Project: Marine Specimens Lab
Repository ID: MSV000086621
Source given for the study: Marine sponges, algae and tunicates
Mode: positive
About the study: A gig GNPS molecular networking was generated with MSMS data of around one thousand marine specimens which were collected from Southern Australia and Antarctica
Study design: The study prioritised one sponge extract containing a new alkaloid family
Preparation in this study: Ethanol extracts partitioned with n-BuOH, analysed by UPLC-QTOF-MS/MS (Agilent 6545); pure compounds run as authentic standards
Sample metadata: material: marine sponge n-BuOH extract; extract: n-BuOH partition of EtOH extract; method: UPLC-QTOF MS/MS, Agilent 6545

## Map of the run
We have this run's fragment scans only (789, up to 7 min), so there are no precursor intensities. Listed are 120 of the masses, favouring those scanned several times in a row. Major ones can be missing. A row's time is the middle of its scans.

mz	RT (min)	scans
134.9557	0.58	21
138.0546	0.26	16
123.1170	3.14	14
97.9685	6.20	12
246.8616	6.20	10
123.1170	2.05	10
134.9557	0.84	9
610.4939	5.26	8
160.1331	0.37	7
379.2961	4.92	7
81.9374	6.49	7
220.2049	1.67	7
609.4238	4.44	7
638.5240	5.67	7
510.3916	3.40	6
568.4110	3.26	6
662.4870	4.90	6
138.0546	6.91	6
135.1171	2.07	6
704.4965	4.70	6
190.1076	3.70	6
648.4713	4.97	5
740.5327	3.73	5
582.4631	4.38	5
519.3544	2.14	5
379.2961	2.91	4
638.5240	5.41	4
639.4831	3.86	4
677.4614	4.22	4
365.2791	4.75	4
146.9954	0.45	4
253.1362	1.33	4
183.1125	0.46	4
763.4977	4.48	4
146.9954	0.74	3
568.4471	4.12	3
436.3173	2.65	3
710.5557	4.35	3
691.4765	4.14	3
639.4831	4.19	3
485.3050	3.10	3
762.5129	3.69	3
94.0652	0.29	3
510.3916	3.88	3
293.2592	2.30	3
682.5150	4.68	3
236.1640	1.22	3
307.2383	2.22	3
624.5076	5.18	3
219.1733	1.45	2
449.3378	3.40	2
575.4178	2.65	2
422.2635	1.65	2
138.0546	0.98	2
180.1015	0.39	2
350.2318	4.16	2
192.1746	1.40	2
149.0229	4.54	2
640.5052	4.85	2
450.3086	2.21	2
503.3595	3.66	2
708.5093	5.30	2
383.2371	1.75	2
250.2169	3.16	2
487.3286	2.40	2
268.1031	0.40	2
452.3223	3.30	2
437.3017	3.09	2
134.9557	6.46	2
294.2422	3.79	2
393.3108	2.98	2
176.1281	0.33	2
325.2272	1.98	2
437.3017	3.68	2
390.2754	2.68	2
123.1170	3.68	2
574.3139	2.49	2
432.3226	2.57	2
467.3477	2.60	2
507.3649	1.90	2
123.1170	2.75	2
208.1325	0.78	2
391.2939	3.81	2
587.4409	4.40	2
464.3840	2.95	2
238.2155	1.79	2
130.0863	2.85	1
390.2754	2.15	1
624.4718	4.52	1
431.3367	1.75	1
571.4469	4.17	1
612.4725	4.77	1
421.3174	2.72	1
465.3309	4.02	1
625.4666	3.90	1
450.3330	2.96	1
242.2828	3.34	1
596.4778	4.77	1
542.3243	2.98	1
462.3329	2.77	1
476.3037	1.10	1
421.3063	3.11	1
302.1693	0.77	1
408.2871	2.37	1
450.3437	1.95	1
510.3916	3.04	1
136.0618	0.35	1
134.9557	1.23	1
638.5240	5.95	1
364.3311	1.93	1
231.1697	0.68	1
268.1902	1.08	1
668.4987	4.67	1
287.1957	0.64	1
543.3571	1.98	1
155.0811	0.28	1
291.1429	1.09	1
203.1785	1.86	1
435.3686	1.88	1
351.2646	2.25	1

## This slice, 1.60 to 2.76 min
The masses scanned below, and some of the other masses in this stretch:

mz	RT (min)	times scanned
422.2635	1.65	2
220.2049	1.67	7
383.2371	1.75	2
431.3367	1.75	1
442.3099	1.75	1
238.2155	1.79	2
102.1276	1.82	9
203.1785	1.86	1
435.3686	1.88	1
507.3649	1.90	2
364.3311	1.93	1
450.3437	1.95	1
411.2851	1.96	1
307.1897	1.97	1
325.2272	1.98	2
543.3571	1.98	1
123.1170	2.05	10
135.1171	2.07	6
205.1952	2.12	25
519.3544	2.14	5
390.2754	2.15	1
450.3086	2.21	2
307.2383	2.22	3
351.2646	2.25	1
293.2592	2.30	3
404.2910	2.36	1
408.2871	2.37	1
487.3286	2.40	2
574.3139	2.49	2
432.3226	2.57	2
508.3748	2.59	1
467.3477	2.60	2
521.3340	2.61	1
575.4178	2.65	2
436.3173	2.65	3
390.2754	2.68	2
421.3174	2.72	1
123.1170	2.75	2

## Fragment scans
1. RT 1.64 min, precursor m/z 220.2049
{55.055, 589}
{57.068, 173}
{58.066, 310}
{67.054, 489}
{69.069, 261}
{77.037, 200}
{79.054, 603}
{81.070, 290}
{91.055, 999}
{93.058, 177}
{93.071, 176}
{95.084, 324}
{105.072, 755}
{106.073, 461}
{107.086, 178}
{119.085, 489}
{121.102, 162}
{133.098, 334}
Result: The ion is C15H26N+.
Annotated peaks: 55.055: C4H7+; 58.066: C3H8N+; 67.054: C5H7+; 69.069: C5H9+; 79.054: C6H7+; 81.070: C6H9+; 91.055: C7H7+; 93.071: C7H9+; 107.086: C8H11+; 119.085: C9H11+; 121.102: C9H13+ (C6H13N lost)

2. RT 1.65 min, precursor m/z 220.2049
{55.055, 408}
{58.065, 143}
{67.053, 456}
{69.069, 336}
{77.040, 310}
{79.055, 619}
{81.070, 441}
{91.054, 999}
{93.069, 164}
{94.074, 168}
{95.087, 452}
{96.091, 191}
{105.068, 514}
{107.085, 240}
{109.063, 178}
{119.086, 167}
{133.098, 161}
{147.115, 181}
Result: The ion is C15H26N+.
Annotated peaks: 55.055: C4H7+; 58.065: C3H8N+; 67.053: C5H7+; 69.069: C5H9+; 79.055: C6H7+; 81.070: C6H9+; 91.054: C7H7+; 93.069: C7H9+; 95.087: C7H11+; 105.068: C8H9+; 107.085: C8H11+; 119.086: C9H11+

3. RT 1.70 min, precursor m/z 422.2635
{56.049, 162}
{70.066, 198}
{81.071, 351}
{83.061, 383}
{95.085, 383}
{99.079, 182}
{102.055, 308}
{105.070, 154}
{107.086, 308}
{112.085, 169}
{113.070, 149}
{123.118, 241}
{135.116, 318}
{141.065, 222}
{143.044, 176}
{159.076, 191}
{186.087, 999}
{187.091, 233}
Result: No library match. Formula candidates: C22H36N3O5+, score 0.17. By mass alone: 143.044 C5H7N2O3+, 123.118 C9H15+, 107.086 C8H11+, 105.070 C8H9+, 102.055 C4H8NO2+, 83.061 C4H7N2+, 70.066 C4H8N+, 56.049 C3H6N+.

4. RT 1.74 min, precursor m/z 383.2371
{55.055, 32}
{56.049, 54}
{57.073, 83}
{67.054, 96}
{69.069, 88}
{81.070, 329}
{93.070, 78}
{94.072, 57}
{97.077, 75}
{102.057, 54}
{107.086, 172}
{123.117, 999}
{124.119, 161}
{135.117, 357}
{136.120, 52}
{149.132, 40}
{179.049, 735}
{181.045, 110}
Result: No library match. Formula: undetermined. By mass alone: 135.117 C10H15+, 123.117 C9H15+, 107.086 C8H11+, 97.077 C5H9N2+, 93.070 C7H9+, 69.069 C5H9+, 67.054 C5H7+, 56.049 C3H6N+.

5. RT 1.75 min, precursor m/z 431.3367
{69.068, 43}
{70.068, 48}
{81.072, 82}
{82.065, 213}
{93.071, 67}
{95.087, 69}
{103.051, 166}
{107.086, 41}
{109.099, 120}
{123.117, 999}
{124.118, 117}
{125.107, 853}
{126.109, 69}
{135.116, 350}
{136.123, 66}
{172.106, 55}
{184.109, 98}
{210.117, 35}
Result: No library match. Formula candidates: C25H43N4O2+, score 0.16. By mass alone: 125.107 C7H13N2+, 123.117 C9H15+, 95.087 C7H11+, 93.071 C7H9+.

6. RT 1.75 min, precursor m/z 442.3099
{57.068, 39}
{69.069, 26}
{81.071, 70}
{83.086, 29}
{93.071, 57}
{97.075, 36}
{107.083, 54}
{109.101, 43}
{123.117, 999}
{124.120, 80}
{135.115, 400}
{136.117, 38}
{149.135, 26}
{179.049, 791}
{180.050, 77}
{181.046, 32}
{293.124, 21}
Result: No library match. Formula: undetermined. By mass alone: 123.117 C9H15+, 93.071 C7H9+, 81.071 C6H9+.

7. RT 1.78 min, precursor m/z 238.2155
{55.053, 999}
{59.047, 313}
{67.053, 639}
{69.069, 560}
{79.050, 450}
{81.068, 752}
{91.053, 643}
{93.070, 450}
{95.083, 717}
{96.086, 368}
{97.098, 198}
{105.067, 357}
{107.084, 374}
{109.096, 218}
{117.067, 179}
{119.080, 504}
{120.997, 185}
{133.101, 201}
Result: Tentative composition C15H28NO+. A better scan would help confirm this. Some main peaks are unassigned, so the spectrum may be mixed.

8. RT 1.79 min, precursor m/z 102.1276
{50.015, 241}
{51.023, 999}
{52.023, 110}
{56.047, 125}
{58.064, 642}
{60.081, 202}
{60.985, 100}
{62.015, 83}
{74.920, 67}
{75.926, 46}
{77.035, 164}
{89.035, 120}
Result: The ion is C6H16N+. A better scan would help confirm this.

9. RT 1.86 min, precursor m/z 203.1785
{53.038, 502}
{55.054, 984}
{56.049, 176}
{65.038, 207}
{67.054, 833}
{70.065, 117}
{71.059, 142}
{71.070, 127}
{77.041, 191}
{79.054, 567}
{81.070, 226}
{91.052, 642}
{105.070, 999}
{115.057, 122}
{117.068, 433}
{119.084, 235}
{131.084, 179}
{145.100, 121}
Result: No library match. Formula: undetermined. By mass alone: 105.070 C8H9+, 81.070 C6H9+, 65.038 C5H5+, 55.054 C4H7+.

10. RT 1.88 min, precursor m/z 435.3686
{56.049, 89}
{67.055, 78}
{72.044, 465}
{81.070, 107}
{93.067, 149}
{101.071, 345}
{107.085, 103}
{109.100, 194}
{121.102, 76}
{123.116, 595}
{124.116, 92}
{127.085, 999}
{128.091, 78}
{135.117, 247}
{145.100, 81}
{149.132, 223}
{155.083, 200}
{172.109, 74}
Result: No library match. Formula: undetermined. By mass alone: 135.117 C10H15+, 121.102 C9H13+, 101.071 C4H9N2O+, 81.070 C6H9+, 72.044 C3H6NO+, 67.055 C5H7+, 56.049 C3H6N+.

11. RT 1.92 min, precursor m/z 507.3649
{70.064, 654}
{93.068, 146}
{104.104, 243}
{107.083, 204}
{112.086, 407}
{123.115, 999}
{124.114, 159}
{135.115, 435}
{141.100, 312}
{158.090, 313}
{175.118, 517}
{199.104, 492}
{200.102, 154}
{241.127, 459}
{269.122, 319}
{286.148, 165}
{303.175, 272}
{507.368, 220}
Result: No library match. Formula: undetermined. By mass alone: 70.064 C4H8N+.

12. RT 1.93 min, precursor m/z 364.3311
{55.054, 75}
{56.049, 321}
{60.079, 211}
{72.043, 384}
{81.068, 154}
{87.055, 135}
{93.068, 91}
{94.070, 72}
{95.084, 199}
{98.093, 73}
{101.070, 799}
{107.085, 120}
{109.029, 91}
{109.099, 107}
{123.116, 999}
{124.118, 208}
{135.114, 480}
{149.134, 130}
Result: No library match. Formula: undetermined. By mass alone: 101.070 C4H9N2O+, 87.055 C3H7N2O+, 72.043 C3H6NO+, 60.079 C3H10N+, 56.049 C3H6N+, 55.054 C4H7+.

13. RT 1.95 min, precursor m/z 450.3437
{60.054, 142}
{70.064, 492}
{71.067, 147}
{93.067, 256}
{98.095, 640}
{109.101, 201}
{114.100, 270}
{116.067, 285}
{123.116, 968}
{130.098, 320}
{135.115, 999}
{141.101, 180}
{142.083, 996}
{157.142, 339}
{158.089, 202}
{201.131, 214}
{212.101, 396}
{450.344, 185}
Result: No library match. Formula: undetermined. By mass alone: 109.101 C8H13+, 70.064 C4H8N+.

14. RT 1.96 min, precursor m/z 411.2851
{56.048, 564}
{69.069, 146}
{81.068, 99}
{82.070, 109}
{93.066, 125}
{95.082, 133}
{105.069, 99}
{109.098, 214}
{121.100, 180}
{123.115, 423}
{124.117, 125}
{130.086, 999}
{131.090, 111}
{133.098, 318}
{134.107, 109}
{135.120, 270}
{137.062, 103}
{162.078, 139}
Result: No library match. Formula: undetermined. By mass alone: 69.069 C5H9+, 56.048 C3H6N+.

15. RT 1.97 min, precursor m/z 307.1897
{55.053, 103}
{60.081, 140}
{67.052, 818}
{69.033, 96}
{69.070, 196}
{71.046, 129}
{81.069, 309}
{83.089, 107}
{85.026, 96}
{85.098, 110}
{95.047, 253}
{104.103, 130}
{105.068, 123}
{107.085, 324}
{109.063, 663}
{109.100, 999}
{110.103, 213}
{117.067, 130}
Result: Tentative composition C18H27O4+. Some main peaks are unassigned, so the spectrum may be mixed.

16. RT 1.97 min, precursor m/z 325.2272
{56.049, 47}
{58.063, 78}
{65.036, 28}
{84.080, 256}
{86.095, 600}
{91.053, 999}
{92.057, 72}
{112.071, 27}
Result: The ion is C21H29N2O+. A better scan would help confirm this.
Annotated peaks: 56.049: C3H6N+; 84.080: C5H10N+; 91.053: C7H7+

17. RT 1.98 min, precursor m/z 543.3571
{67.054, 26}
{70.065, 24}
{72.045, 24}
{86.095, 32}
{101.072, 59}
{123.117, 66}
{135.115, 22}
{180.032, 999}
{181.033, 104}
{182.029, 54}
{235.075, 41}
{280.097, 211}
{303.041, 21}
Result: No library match. Formula: undetermined. By mass alone: 123.117 C9H15+, 101.072 C4H9N2O+.

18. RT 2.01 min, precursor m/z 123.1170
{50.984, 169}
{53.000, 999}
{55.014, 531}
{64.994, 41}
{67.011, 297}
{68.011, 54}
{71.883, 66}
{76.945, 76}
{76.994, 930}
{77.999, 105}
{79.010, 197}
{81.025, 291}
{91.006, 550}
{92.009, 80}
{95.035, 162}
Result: Tentative composition C9H15+. A better scan would help confirm this. Some main peaks are unassigned, so the spectrum may be mixed.

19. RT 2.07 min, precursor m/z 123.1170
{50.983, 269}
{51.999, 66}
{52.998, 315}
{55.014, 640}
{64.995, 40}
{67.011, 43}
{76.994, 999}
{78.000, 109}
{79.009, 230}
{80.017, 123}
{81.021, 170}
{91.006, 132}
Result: Tentative composition C9H15+. A better scan would help confirm this. Some main peaks are unassigned, so the spectrum may be mixed.

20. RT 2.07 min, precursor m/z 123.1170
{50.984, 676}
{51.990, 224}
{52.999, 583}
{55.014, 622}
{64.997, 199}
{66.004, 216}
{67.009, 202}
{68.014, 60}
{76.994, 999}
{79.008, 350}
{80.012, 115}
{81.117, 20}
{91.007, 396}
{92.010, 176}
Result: Tentative composition C9H15+. A better scan would help confirm this. Some main peaks are unassigned, so the spectrum may be mixed.

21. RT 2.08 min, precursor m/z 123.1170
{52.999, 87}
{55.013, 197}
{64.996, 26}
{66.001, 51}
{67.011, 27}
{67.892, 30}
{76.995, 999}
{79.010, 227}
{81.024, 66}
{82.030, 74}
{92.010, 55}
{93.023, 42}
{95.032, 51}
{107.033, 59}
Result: Tentative composition C9H15+. A better scan would help confirm this. Some main peaks are unassigned, so the spectrum may be mixed.

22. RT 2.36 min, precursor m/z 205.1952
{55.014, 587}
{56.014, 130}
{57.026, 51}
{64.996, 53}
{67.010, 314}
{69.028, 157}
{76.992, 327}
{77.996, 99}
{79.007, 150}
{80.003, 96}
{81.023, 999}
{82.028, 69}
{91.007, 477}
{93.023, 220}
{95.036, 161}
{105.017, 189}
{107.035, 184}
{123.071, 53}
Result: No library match. Formula: undetermined.

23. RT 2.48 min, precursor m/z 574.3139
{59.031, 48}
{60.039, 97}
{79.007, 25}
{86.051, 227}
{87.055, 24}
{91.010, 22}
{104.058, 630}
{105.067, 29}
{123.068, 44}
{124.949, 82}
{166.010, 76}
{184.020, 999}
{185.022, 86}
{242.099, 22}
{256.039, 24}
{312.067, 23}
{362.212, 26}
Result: The ion is C28H49NO9P+. A better scan would help confirm this.

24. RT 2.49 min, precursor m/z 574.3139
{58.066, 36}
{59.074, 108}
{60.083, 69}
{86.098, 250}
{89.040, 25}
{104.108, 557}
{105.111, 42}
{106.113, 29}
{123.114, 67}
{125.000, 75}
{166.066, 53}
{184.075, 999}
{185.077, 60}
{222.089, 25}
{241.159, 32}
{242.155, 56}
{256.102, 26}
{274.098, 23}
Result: The ion is C28H49NO9P+.
Annotated peaks: 86.098: C5H12N+; 104.108: C5H14NO+; 125.000: C2H6O4P+; 166.066: C12H8N+; 242.155: C16H20NO+

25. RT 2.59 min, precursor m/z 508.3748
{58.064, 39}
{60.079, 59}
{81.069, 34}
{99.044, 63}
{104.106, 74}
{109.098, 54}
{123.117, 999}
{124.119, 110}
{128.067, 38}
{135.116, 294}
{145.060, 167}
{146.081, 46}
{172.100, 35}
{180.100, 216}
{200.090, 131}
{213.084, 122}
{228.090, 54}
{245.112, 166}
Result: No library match. Formula: undetermined. By mass alone: 123.117 C9H15+, 104.106 C5H14NO+, 60.079 C3H10N+.

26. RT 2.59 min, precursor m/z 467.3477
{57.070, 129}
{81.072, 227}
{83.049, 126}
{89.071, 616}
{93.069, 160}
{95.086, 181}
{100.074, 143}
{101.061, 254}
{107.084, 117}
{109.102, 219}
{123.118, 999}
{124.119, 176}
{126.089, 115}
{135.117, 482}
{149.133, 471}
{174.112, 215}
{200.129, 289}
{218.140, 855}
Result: Tentative composition C31H47O3+. This spectrum alone may not be enough to confirm it. Some main peaks are unassigned, so the spectrum may be mixed.

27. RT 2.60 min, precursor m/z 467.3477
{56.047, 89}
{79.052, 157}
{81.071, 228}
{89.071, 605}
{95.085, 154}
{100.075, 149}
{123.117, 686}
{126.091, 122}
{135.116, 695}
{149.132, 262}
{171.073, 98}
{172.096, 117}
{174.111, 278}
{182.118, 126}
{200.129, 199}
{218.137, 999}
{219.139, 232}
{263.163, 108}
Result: Tentative composition C31H47O3+. This spectrum alone may not be enough to confirm it. Some main peaks are unassigned, so the spectrum may be mixed.

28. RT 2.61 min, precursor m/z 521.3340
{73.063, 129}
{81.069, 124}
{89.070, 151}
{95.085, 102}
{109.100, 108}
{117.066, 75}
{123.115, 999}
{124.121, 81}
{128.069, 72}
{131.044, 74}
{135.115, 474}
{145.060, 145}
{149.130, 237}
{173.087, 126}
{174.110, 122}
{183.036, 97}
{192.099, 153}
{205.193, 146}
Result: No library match. Formula: undetermined. By mass alone: 145.060 C5H9N2O3+, 89.070 C3H9N2O+.

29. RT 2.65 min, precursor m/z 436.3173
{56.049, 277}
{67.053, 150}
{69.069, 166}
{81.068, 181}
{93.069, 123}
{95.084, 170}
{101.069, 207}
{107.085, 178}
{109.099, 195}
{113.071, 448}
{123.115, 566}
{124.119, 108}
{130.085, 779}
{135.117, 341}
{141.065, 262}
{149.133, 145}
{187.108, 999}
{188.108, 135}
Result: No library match. Formula: undetermined. By mass alone: 149.133 C11H17+, 135.117 C10H15+, 113.071 C5H9N2O+, 107.085 C8H11+, 69.069 C5H9+, 56.049 C3H6N+.

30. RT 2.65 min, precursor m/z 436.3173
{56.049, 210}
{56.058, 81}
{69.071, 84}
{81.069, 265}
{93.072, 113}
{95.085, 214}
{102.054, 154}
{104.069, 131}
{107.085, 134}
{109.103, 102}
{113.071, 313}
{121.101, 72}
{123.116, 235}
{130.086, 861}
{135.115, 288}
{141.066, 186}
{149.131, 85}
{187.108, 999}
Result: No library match. Formula candidates: C24H42N3O4+, score 0.09. By mass alone: 107.085 C8H11+, 104.069 C4H10NO2+, 102.054 C4H8NO2+, 69.071 C5H9+, 56.049 C3H6N+.

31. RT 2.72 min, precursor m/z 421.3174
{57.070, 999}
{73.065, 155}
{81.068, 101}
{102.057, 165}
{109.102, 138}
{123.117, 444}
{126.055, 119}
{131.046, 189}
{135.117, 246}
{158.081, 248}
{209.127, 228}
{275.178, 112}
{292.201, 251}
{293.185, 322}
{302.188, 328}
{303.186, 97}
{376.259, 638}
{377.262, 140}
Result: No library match. Formula: undetermined. Precursor loses C2H7N to 376.259. By mass alone: 135.117 C10H15+, 109.102 C8H13+, 57.070 C4H9+.

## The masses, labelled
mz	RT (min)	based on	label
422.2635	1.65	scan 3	unassigned
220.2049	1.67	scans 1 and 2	C15H26N+
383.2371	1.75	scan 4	unassigned
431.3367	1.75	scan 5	unassigned
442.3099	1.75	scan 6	unassigned
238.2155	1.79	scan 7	tentatively C15H28NO+ (the spectrum may be mixed)
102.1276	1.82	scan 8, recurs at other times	probably C6H16N+ (perhaps background, or a peak's tail)
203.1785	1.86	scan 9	unassigned
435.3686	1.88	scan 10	unassigned
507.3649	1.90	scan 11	unassigned
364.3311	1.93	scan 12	unassigned
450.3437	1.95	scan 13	unassigned
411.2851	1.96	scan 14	unassigned
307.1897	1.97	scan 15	tentatively C18H27O4+ (the spectrum may be mixed)
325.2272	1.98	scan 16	probably C21H29N2O+
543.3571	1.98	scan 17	unassigned
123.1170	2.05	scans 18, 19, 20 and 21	tentatively C9H15+ (the spectrum may be mixed)
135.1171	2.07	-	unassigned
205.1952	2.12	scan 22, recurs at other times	unassigned (perhaps background, or a peak's tail)
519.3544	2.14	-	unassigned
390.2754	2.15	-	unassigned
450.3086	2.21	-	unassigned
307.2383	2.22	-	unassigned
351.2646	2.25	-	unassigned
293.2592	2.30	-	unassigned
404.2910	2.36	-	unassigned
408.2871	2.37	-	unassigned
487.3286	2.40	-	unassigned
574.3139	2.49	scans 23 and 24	probably C28H49NO9P+
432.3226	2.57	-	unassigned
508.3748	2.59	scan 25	unassigned
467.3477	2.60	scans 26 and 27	tentatively C31H47O3+ (the spectrum may be mixed)
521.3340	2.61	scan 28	unassigned
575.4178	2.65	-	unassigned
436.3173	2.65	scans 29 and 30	unassigned
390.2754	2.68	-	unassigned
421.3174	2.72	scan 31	unassigned
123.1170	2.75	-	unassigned